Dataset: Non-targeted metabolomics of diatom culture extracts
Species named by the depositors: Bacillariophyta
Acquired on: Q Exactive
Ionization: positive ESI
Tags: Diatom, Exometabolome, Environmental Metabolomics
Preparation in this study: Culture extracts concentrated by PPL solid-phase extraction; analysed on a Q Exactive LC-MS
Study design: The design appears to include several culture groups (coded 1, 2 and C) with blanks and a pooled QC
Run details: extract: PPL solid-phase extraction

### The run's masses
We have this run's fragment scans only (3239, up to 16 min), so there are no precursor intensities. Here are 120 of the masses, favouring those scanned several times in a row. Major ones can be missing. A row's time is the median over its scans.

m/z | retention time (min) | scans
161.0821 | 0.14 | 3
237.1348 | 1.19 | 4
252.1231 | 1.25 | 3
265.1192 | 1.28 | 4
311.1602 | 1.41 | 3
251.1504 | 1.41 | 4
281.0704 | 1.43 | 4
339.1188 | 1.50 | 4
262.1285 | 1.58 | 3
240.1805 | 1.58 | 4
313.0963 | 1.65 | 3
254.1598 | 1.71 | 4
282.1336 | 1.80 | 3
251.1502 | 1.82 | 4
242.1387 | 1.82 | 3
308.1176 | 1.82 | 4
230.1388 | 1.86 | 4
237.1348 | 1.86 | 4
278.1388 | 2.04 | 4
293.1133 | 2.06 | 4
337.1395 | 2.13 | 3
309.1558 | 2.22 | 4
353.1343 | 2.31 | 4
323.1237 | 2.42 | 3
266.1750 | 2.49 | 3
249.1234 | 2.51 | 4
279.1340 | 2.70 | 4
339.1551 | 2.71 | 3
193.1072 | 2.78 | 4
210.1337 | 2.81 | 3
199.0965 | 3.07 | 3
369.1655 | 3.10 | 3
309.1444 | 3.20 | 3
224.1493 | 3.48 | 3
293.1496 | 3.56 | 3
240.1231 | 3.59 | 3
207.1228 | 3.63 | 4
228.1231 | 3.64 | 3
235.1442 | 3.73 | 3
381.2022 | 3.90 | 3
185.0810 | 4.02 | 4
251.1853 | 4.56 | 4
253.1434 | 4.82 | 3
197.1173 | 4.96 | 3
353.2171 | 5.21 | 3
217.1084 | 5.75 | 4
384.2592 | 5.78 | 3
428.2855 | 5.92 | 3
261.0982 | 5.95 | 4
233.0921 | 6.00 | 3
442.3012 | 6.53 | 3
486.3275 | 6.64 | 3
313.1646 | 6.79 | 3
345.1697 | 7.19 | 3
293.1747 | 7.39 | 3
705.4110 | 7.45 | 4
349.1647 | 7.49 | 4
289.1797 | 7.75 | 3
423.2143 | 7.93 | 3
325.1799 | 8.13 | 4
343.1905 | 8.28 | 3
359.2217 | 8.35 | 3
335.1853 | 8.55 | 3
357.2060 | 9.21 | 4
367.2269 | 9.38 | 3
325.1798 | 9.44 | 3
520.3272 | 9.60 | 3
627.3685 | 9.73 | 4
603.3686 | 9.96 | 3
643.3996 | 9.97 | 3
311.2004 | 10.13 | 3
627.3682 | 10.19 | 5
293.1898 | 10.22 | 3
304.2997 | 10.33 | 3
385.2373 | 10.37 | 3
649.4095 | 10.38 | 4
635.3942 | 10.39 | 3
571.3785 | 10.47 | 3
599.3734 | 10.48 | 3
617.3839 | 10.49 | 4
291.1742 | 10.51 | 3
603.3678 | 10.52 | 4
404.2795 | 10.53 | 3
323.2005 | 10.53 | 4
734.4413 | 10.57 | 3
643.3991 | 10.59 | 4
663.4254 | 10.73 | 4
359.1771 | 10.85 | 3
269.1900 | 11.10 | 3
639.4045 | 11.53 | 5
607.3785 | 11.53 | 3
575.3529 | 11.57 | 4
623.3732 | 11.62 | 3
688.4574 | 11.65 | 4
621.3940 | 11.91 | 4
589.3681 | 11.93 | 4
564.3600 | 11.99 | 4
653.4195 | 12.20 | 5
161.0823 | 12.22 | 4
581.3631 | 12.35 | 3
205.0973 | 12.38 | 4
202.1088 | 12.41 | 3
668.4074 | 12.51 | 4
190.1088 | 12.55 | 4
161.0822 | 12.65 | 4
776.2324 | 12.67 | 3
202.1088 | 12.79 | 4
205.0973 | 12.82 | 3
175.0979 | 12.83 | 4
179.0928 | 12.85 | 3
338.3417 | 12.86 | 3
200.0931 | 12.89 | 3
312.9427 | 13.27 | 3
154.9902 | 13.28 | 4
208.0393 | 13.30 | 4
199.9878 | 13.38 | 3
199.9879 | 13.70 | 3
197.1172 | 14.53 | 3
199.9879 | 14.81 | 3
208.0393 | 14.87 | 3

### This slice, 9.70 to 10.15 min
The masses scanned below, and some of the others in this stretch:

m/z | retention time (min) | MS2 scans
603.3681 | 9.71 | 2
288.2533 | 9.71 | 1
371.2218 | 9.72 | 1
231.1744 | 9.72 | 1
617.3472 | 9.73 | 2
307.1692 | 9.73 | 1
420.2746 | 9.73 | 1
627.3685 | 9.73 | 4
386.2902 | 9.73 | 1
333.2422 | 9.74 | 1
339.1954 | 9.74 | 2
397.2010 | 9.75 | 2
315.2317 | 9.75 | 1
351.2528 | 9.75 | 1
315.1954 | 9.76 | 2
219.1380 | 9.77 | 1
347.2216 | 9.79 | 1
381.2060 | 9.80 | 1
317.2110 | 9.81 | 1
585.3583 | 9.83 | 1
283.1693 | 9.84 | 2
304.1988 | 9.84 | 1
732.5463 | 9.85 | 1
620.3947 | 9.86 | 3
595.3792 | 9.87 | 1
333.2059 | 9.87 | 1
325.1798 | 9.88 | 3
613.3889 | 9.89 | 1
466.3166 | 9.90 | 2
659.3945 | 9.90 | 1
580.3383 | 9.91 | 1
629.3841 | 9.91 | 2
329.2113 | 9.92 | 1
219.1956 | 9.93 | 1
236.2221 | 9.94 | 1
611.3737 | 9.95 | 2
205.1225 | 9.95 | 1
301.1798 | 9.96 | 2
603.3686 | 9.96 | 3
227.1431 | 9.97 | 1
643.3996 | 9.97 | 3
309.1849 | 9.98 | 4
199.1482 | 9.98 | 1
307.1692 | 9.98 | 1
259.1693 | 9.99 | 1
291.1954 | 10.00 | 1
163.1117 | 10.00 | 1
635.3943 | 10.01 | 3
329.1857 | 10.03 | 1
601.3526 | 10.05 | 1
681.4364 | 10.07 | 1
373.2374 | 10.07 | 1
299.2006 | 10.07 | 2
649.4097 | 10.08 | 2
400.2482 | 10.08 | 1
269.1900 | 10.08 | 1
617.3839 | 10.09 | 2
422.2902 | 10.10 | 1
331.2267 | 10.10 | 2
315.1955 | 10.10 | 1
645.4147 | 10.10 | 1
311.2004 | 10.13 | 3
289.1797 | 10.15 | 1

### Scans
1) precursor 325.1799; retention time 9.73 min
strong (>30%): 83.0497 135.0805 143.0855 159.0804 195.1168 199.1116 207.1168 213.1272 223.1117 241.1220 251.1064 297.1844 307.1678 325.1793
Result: The ion is C21H25O3+.
Annotated peaks: 83.0497: C5H7O+ | 143.0855: C11H11+ | 159.0804: C11H11O+ | 195.1168: C15H15+ | 199.1116: C14H15O+ | 207.1168: C16H15+ | 213.1272: C15H17O+ | 223.1117: C16H15O+ | 241.1220: C16H17O2+ (C5H8O lost) | 251.1064: C17H15O2+ (C4H10O lost) | 297.1844: C20H25O2+ (CO lost) | 325.1793: C21H25O3+ precursor

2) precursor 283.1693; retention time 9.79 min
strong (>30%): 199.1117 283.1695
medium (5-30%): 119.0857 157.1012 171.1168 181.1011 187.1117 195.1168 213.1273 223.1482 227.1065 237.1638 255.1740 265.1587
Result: The ion is C19H23O2+.
Annotated peaks: 119.0857: C9H11+ | 157.1012: C12H13+ | 171.1168: C13H15+ | 181.1011: C14H13+ | 187.1117: C13H15O+ (C6H8O lost) | 195.1168: C15H15+ (C4H8O2 lost) | 199.1117: C14H15O+ (C5H8O lost) | 213.1273: C15H17O+ (C4H6O lost) | 223.1482: C17H19+ (C2H4O2 lost) | 227.1065: C15H15O2+ (C4H8 lost) | 237.1638: C18H21+ (CH2O2 lost) | 255.1740: C18H23O+ (CO lost) | 265.1587: C19H21O+ (H2O lost) | 283.1695: C19H23O2+ precursor

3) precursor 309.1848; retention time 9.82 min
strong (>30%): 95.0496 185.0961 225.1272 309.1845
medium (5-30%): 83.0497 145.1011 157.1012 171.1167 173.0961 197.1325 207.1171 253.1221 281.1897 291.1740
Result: The ion is C21H25O2+.
Annotated peaks: 83.0497: C5H7O+ | 95.0496: C6H7O+ | 157.1012: C12H13+ | 171.1167: C13H15+ | 173.0961: C12H13O+ | 185.0961: C13H13O+ | 197.1325: C15H17+ | 207.1171: C16H15+ | 225.1272: C16H17O+ (C5H8O lost) | 253.1221: C17H17O2+ (C4H8 lost) | 281.1897: C20H25O+ (CO lost) | 291.1740: C21H23O+ (H2O lost) | 309.1845: C21H25O2+ precursor

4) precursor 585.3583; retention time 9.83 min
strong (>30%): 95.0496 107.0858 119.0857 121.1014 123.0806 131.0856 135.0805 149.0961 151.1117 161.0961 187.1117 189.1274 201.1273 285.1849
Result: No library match. Tentative formulas, best first: C38H49O5+ 0.48. Fragments with one fitting formula: 151.1117 C10H15O+, 131.0856 C10H11+, 119.0857 C9H11+, 107.0858 C8H11+, 95.0496 C6H7O+.

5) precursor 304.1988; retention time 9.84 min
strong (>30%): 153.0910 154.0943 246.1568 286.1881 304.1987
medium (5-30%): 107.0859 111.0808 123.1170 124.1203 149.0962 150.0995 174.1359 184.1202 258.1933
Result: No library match. Formula: undetermined. Mass differences fit H2O to 286.1881, CH2O2 to 258.1933. Fragments with one fitting formula: 153.0910 C9H13O2+, 123.1170 C9H15+, 111.0808 C7H11O+, 107.0859 C8H11+.

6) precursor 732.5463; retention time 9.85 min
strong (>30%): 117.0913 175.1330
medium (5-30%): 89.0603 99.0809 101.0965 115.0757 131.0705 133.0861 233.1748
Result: Tentatively PPG (12), CC(O)COC(C)COC(C)COC(C)COC(C)COC(C)COC(C)COC(C)COC(C)COC(C)COC(C)COC(C)CO (C36H74O13, [M+NH4]+). Likely class: Organooxygen compounds.
Ranked candidates for C36H74O13 [M+NH4]+: PPG (12), CC(O)COC(C)COC(C)COC(C)COC(C)COC(C)COC(C)COC(C)COC(C)COC(C)COC(C)COC(C)CO (0.68) | OCCCOCCCOCCCOCCCOCCCOCCCOCCCOCCCOCCCOCCCOCCCOCCCO (0.05) | other (0.27)
Annotated peaks: 89.0603: C4H9O2+ | 99.0809: C6H11O+ | 101.0965: C6H13O+ | 115.0757: C6H11O2+ | 117.0913: C6H13O2+ | 131.0705: C6H11O3+ | 175.1330: C9H19O3+ | 233.1748: C12H25O4+

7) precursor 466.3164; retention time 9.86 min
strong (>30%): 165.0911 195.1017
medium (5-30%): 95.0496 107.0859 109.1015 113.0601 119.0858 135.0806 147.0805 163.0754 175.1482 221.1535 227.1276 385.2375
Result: Likely formula C26H40O6 ([M+NH4]+, ion C26H44NO6+).
Annotated peaks: 95.0496: C6H7O+ | 107.0859: C8H11+ | 109.1015: C8H13+ | 113.0601: C6H9O2+ | 119.0858: C9H11+ | 147.0805: C10H11O+ | 163.0754: C10H11O2+ | 165.0911: C10H13O2+ | 175.1482: C13H19+ | 195.1017: C11H15O3+ | 221.1535: C14H21O2+ | 227.1276: C12H19O4+ | 385.2375: C24H33O4+

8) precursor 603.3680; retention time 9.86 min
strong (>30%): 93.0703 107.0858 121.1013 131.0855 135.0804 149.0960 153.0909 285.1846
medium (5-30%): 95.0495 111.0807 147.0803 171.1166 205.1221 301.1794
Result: Ion formula probably C38H51O6+. This ion alone may not settle the call.
Annotated peaks: 93.0703: C7H9+ | 95.0495: C6H7O+ | 107.0858: C8H11+ | 111.0807: C7H11O+ | 131.0855: C10H11+ | 147.0803: C10H11O+ | 153.0909: C9H13O2+ | 171.1166: C13H15+ | 205.1221: C13H17O2+ | 285.1846: C19H25O2+ | 301.1794: C19H25O3+

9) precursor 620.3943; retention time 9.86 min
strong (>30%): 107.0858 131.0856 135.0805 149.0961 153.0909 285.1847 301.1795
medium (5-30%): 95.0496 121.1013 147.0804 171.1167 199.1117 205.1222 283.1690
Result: Ion formula probably C38H54NO6+.
Annotated peaks: 95.0496: C6H7O+ | 107.0858: C8H11+ | 131.0856: C10H11+ | 147.0804: C10H11O+ | 153.0909: C9H13O2+ | 171.1167: C13H15+ | 199.1117: C14H15O+ | 205.1222: C13H17O2+ | 283.1690: C19H23O2+ | 285.1847: C19H25O2+ | 301.1795: C19H25O3+

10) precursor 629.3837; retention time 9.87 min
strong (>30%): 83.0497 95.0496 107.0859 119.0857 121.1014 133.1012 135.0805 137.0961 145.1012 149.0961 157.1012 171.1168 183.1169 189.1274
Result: Likely formula C40H52O6 ([M+H]+, ion C40H53O6+). Likely class: Prenol lipids.
Annotated peaks: 83.0497: C5H7O+ | 95.0496: C6H7O+ | 107.0859: C8H11+ | 119.0857: C9H11+ | 137.0961: C9H13O+ | 157.1012: C12H13+ | 171.1168: C13H15+ | 183.1169: C14H15+ | 189.1274: C13H17O+

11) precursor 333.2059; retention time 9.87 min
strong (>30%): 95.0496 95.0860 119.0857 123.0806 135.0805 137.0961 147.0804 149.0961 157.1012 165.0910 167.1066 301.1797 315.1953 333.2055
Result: The ion is C20H29O4+.
Annotated peaks: 95.0496: C6H7O+ | 95.0860: C7H11+ | 119.0857: C9H11+ | 137.0961: C9H13O+ | 147.0804: C10H11O+ | 157.1012: C12H13+ | 165.0910: C10H13O2+ | 167.1066: C10H15O2+ | 301.1797: C19H25O3+ (CH4O lost) | 315.1953: C20H27O3+ (H2O lost) | 333.2055: C20H29O4+ precursor

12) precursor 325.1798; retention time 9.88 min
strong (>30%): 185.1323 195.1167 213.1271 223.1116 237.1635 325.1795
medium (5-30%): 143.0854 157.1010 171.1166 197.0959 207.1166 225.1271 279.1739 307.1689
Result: The ion is C21H25O3+.
Annotated peaks: 143.0854: C11H11+ | 157.1010: C12H13+ | 171.1166: C13H15+ | 185.1323: C14H17+ | 195.1167: C15H15+ | 197.0959: C14H13O+ | 207.1166: C16H15+ | 213.1271: C15H17O+ | 223.1116: C16H15O+ | 225.1271: C16H17O+ | 237.1635: C18H21+ (C3H4O3 lost) | 279.1739: C20H23O+ (CH2O2 lost) | 307.1689: C21H23O2+ (H2O lost) | 325.1795: C21H25O3+ precursor

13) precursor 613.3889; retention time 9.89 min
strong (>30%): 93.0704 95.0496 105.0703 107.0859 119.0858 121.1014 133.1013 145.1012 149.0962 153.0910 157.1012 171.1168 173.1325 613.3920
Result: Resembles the [M+H]+ spectrum of Astaxanthin (CC(C=CC=C(C)C=CC1C(C)C(=O)C(=O)CC1(C)C)=CC=CC=C(C)C=CC=C(C)C=CC1C(C)C(=O)C(=O)CC1(C)C, m/z 597.3938); the precursor differs by +O. Ion C40H53O5+, neutral C40H52O5. The scaffold is a hypothesis.
Annotated peaks: 93.0704: C7H9+ | 95.0496: C6H7O+ | 105.0703: C8H9+ | 107.0859: C8H11+ | 119.0858: C9H11+ | 153.0910: C9H13O2+ | 157.1012: C12H13+ | 171.1168: C13H15+ | 173.1325: C13H17+ | 613.3920: C40H53O5+ precursor

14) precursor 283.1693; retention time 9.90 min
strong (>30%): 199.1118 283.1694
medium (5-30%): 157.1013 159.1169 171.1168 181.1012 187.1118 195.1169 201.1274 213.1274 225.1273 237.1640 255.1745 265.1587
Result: The ion is C19H23O2+.
Annotated peaks: 157.1013: C12H13+ | 159.1169: C12H15+ | 171.1168: C13H15+ | 181.1012: C14H13+ | 187.1118: C13H15O+ (C6H8O lost) | 195.1169: C15H15+ (C4H8O2 lost) | 199.1118: C14H15O+ (C5H8O lost) | 201.1274: C14H17O+ (C5H6O lost) | 213.1274: C15H17O+ (C4H6O lost) | 225.1273: C16H17O+ (C3H6O lost) | 237.1640: C18H21+ (CH2O2 lost) | 255.1745: C18H23O+ (CO lost) | 265.1587: C19H21O+ (H2O lost) | 283.1694: C19H23O2+ precursor

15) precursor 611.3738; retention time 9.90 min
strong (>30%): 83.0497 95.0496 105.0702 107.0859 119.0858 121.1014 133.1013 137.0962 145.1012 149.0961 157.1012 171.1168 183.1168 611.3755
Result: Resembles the [M+H]+ spectrum of Astaxanthin (CC(C=CC=C(C)C=CC1C(C)C(=O)C(=O)CC1(C)C)=CC=CC=C(C)C=CC=C(C)C=CC1C(C)C(=O)C(=O)CC1(C)C, m/z 597.3938); the precursor differs by +O -H2. Formula C40H50O5, [M+H]+. The link is tentative.
Annotated peaks: 83.0497: C5H7O+ | 95.0496: C6H7O+ | 105.0702: C8H9+ | 107.0859: C8H11+ | 119.0858: C9H11+ | 137.0962: C9H13O+ | 157.1012: C12H13+ | 171.1168: C13H15+ | 183.1168: C14H15+ | 611.3755: C40H51O5+ precursor

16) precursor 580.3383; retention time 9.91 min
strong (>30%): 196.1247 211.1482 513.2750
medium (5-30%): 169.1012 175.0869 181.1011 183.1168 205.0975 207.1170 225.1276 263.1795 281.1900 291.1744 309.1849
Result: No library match. Tentative formulas, best first: C33H46N3O6+ 0.45. Fragments with one fitting formula: 169.1012 C13H13+.

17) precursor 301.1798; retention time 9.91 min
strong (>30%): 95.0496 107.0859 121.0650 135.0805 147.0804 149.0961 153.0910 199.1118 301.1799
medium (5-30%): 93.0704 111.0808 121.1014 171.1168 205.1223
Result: The ion is C19H25O3+.
Annotated peaks: 93.0704: C7H9+ | 95.0496: C6H7O+ | 107.0859: C8H11+ | 111.0808: C7H11O+ | 121.0650: C8H9O+ | 147.0804: C10H11O+ | 153.0910: C9H13O2+ | 171.1168: C13H15+ | 199.1118: C14H15O+ | 205.1223: C13H17O2+ (C6H8O lost) | 301.1799: C19H25O3+ precursor

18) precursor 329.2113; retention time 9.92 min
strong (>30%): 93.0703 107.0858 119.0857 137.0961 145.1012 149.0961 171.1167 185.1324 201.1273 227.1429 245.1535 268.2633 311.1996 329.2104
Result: The ion is C21H29O3+.
Ranked candidates for C21H28O3 [M+H]+: CC(C=CC1=C(C)C(=O)C(=CO)CC1(C)C)=CC=CC(C)=CCO (0.07) | COC1(C)C=C(C)C(C=CC(C)=CC=CC(C)=CC(=O)O)C(C)=C1 (0.04) | other (0.89)
Annotated peaks: 93.0703: C7H9+ | 107.0858: C8H11+ | 119.0857: C9H11+ | 137.0961: C9H13O+ | 171.1167: C13H15+ | 185.1324: C14H17+ | 201.1273: C14H17O+ | 227.1429: C16H19O+ | 245.1535: C16H21O2+ (C5H8O lost) | 329.2104: C21H29O3+ precursor

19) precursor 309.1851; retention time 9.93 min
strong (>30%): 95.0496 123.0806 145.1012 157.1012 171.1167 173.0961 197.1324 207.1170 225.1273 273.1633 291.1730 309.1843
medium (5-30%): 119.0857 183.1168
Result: The ion is C21H25O2+.
Annotated peaks: 95.0496: C6H7O+ | 119.0857: C9H11+ | 157.1012: C12H13+ | 171.1167: C13H15+ | 173.0961: C12H13O+ | 183.1168: C14H15+ | 197.1324: C15H17+ | 207.1170: C16H15+ | 225.1273: C16H17O+ (C5H8O lost) | 273.1633: C21H21+ (2 H2O lost) | 309.1843: C21H25O2+ precursor

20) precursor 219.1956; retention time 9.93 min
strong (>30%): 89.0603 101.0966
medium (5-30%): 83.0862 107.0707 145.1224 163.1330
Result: Likely 1-[2-(2-butoxyethoxy)ethoxy]butane, CCCCOCCOCCOCCCC (C12H26O3, [M+H]+). Likely class: Organooxygen compounds.
Ranked candidates for C12H26O3 [M+H]+: 1-[2-(2-butoxyethoxy)ethoxy]butane, CCCCOCCOCCOCCCC (0.71) | other (0.29)
Annotated peaks: 83.0862: C6H11+ | 101.0966: C6H13O+ (piece *CCOCCCC) | 107.0707: C4H11O3+ | 145.1224: C8H17O2+ (piece *CCOCCOCCCC) | 163.1330: C8H19O3+ (piece *OCCOCCOCCCC)

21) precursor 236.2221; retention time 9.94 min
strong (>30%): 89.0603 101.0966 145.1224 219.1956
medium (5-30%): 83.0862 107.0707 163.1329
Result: Elutes with scan 20, and the two masses fit one molecule, C12H26O3, as [M+H]+ there and [M+NH4]+ here. Likely 1-[2-(2-butoxyethoxy)ethoxy]butane, CCCCOCCOCCOCCCC (C12H26O3, [M+NH4]+). Likely class: Organooxygen compounds.
Ranked candidates for C12H26O3 [M+NH4]+: 1-[2-(2-butoxyethoxy)ethoxy]butane, CCCCOCCOCCOCCCC (0.80) | other (0.20)
Annotated peaks: 83.0862: C6H11+ | 101.0966: C6H13O+ (piece *CCOCCCC) | 107.0707: C4H11O3+ | 163.1329: C8H19O3+ (piece *OCCOCCOCCCC) | 219.1956: C12H27O3+ (NH3 lost)

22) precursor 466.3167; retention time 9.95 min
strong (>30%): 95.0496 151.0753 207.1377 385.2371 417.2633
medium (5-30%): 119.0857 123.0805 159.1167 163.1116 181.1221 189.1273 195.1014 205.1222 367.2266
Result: The ion is C26H44NO6+.
Annotated peaks: 95.0496: C6H7O+ | 119.0857: C9H11+ | 151.0753: C9H11O2+ | 159.1167: C12H15+ | 163.1116: C11H15O+ | 181.1221: C11H17O2+ | 189.1273: C13H17O+ | 195.1014: C11H15O3+ | 205.1222: C13H17O2+ | 207.1377: C13H19O2+ | 367.2266: C24H31O3+ | 385.2371: C24H33O4+ | 417.2633: C25H37O5+

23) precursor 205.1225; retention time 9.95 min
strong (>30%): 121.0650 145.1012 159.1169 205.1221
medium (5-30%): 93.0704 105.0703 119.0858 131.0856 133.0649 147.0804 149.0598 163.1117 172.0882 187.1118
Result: The ion is C13H17O2+.
Annotated peaks: 93.0704: C7H9+ | 105.0703: C8H9+ | 119.0858: C9H11+ (C4H6O2 lost) | 121.0650: C8H9O+ (C5H8O lost) | 131.0856: C10H11+ (C3H6O2 lost) | 133.0649: C9H9O+ (C4H8O lost) | 147.0804: C10H11O+ (C3H6O lost) | 149.0598: C9H9O2+ (C4H8 lost) | 159.1169: C12H15+ (CH2O2 lost) | 163.1117: C11H15O+ (C2H2O lost) | 172.0882: C12H12O+• | 187.1118: C13H15O+ (H2O lost) | 205.1221: C13H17O2+ precursor

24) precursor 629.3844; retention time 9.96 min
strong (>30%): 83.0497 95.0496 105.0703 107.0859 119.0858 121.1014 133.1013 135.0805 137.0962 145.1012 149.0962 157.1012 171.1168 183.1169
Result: Likely formula C40H52O6 ([M+H]+, ion C40H53O6+). Likely class: Prenol lipids.
Annotated peaks: 83.0497: C5H7O+ | 95.0496: C6H7O+ | 105.0703: C8H9+ | 107.0859: C8H11+ | 119.0858: C9H11+ | 137.0962: C9H13O+ | 157.1012: C12H13+ | 171.1168: C13H15+ | 183.1169: C14H15+

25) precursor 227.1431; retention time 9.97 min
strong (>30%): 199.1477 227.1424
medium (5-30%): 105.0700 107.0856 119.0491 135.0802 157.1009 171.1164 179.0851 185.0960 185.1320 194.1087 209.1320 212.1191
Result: The ion is C16H19O+.
Annotated peaks: 105.0700: C8H9+ | 107.0856: C8H11+ | 119.0491: C8H7O+ | 157.1009: C12H13+ (C4H6O lost) | 171.1164: C13H15+ (C3H4O lost) | 179.0851: C14H11+ | 185.0960: C13H13O+ (C3H6 lost) | 185.1320: C14H17+ (C2H2O lost) | 194.1087: C15H14+• | 199.1477: C15H19+ (CO lost) | 209.1320: C16H17+ (H2O lost) | 212.1191: C15H16O+• | 227.1424: C16H19O+ precursor

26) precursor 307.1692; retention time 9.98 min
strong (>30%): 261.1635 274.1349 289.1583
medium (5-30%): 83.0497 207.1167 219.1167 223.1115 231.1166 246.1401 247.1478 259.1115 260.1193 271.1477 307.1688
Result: The ion is C21H23O2+.
Annotated peaks: 83.0497: C5H7O+ | 207.1167: C16H15+ | 219.1167: C17H15+ (C4H8O2 lost) | 223.1115: C16H15O+ (C5H8O lost) | 231.1166: C18H15+ (C3H8O2 lost) | 246.1401: C19H18+• | 247.1478: C19H19+ (C2H4O2 lost) | 259.1115: C19H15O+ | 261.1635: C20H21+ (CH2O2 lost) | 271.1477: C21H19+ (2 H2O lost) | 274.1349: C20H18O+• | 289.1583: C21H21O+ (H2O lost) | 307.1688: C21H23O2+ precursor

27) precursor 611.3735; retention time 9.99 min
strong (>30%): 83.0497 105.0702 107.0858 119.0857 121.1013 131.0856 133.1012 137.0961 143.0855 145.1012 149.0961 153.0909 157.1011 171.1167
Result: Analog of Astaxanthin (CC(C=CC=C(C)C=CC1C(C)C(=O)C(=O)CC1(C)C)=CC=CC=C(C)C=CC=C(C)C=CC1C(C)C(=O)C(=O)CC1(C)C); mass difference +13.9793, +O -H2. Formula C40H50O5, [M+H]+. Treat the relationship as a lead only.
Annotated peaks: 83.0497: C5H7O+ | 105.0702: C8H9+ | 107.0858: C8H11+ | 119.0857: C9H11+ | 131.0856: C10H11+ | 137.0961: C9H13O+ | 143.0855: C11H11+ | 157.1011: C12H13+ | 171.1167: C13H15+

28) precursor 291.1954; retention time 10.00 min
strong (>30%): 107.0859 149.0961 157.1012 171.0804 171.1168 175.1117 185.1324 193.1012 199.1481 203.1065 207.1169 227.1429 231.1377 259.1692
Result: The ion is C18H27O3+.
Annotated peaks: 107.0859: C8H11+ | 157.1012: C12H13+ | 171.1168: C13H15+ | 175.1117: C12H15O+ | 185.1324: C14H17+ | 193.1012: C15H13+ | 199.1481: C15H19+ (C3H8O3 lost) | 203.1065: C13H15O2+ (C5H12O lost) | 207.1169: C16H15+ | 227.1429: C16H19O+ | 231.1377: C15H19O2+ (C3H8O lost) | 259.1692: C17H23O2+ (CH4O lost)

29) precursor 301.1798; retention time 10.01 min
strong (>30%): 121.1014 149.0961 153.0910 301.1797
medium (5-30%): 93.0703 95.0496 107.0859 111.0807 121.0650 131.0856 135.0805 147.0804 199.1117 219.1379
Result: The ion is C19H25O3+.
Annotated peaks: 93.0703: C7H9+ | 95.0496: C6H7O+ | 107.0859: C8H11+ | 111.0807: C7H11O+ | 121.0650: C8H9O+ | 131.0856: C10H11+ | 147.0804: C10H11O+ | 153.0910: C9H13O2+ | 199.1117: C14H15O+ | 219.1379: C14H19O2+ (C5H6O lost) | 301.1797: C19H25O3+ precursor

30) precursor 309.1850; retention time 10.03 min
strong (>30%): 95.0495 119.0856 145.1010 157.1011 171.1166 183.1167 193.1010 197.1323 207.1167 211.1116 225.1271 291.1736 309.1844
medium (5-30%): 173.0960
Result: The ion is C21H25O2+.
Annotated peaks: 95.0495: C6H7O+ | 119.0856: C9H11+ | 157.1011: C12H13+ | 171.1166: C13H15+ | 173.0960: C12H13O+ | 183.1167: C14H15+ | 193.1010: C15H13+ | 197.1323: C15H17+ | 207.1167: C16H15+ | 211.1116: C15H15O+ (C6H10O lost) | 225.1271: C16H17O+ (C5H8O lost) | 291.1736: C21H23O+ (H2O lost) | 309.1844: C21H25O2+ precursor

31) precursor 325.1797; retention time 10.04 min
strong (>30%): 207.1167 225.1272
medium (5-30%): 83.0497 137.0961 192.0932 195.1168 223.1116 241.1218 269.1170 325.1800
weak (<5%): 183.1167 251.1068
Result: The ion is C21H25O3+.
Annotated peaks: 83.0497: C5H7O+ | 137.0961: C9H13O+ | 183.1167: C14H15+ | 192.0932: C15H12+• | 195.1168: C15H15+ | 207.1167: C16H15+ | 223.1116: C16H15O+ | 225.1272: C16H17O+ | 241.1218: C16H17O2+ (C5H8O lost) | 251.1068: C17H15O2+ (C4H10O lost) | 269.1170: C17H17O3+ (C4H8 lost) | 325.1800: C21H25O3+ precursor

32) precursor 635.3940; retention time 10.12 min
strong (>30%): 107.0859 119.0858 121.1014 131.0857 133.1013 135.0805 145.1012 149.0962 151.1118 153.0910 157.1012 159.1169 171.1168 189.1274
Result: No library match. Tentative formulas, best first: C39H55O7+ 0.77. If right, neutral C39H54O7, [M+H]+. If C39H55O7+: peaks explained: 189.1274 C13H17O+, 171.1168 C13H15+, 159.1169 C12H15+, 157.1012 C12H13+, 153.0910 C9H13O2+, 151.1118 C10H15O+, 131.0857 C10H11+, 119.0858 C9H11+, 107.0859 C8H11+.

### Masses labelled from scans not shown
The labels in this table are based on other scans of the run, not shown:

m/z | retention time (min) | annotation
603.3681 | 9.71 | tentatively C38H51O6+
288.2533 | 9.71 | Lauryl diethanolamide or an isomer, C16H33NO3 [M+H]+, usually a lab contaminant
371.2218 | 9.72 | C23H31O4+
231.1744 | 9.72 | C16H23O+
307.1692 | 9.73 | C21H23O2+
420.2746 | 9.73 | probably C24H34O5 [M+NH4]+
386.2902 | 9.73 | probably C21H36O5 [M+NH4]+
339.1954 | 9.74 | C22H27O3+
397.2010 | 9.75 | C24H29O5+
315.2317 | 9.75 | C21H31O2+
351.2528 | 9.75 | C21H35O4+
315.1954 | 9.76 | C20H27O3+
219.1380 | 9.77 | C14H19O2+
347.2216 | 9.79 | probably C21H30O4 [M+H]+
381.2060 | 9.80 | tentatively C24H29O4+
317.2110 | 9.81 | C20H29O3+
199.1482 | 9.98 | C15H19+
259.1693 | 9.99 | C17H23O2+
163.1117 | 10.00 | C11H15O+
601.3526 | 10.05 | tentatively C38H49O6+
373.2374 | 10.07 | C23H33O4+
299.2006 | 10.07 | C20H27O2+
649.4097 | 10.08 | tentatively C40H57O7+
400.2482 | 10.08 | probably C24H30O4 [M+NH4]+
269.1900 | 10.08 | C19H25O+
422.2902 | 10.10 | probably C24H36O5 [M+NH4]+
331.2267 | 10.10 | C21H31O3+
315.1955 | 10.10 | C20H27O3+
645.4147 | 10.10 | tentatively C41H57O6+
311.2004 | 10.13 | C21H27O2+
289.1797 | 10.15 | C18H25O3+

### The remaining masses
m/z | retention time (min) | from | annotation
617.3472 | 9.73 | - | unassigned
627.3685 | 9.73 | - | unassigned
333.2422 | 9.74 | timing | probably [M+H-2H2O]+ of the molecule that gives 386.2902 (C21H36O5)
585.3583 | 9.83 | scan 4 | unassigned
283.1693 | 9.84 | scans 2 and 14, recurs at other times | C19H23O2+ (perhaps background, or a peak's tail)
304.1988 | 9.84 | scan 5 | unassigned
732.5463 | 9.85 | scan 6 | tentatively PPG (12), C36H74O13 [M+NH4]+, usually a lab contaminant
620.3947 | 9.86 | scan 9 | tentatively C38H54NO6+
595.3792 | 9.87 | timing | probably [M+H-H2O]+ of the molecule that gives 613.3889 (C40H52O5)
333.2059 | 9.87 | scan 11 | C20H29O4+
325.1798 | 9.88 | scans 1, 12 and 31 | C21H25O3+
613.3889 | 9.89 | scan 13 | probably C40H52O5 [M+H]+
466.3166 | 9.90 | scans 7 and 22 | probably C26H40O6 [M+NH4]+
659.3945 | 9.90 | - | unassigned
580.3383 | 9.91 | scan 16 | unassigned
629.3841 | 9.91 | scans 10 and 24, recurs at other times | probably C40H52O6 [M+H]+ (perhaps background, or a peak's tail)
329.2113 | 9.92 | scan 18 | C21H29O3+
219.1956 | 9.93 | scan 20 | likely 1-[2-(2-butoxyethoxy)ethoxy]butane, C12H26O3 [M+H]+, usually a lab contaminant
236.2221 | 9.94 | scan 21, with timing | probably [M+NH4]+ of the molecule that gives 219.1956 (likely 1-[2-(2-butoxyethoxy)ethoxy]butane), usually a lab contaminant
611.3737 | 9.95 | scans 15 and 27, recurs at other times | probably C40H50O5 [M+H]+ (perhaps background, or a peak's tail)
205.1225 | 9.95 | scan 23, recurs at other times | C13H17O2+ (perhaps background, or a peak's tail)
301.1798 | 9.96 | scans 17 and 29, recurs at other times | C19H25O3+ (perhaps background, or a peak's tail)
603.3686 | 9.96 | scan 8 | tentatively C38H51O6+
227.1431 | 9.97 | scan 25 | C16H19O+
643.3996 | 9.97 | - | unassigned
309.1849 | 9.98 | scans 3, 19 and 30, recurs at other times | C21H25O2+ (perhaps background, or a peak's tail)
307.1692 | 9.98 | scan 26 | C21H23O2+
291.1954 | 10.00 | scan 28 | C18H27O3+
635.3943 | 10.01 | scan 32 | unassigned
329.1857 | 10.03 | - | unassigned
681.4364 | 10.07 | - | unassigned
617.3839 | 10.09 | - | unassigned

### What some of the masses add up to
- At 9.73 min, 2 masses probably come from one molecule, C21H36O5: 386.2902 [M+NH4]+ and 333.2422 [M+H-2H2O]+.
- At 9.89 min, 2 masses probably come from one molecule, C40H52O5: 613.3889 [M+H]+ and 595.3792 [M+H-H2O]+.
- At 9.93 min, 2 masses probably come from one molecule, likely 1-[2-(2-butoxyethoxy)ethoxy]butane (C12H26O3), usually a lab contaminant: 219.1956 [M+H]+ and 236.2221 [M+NH4]+.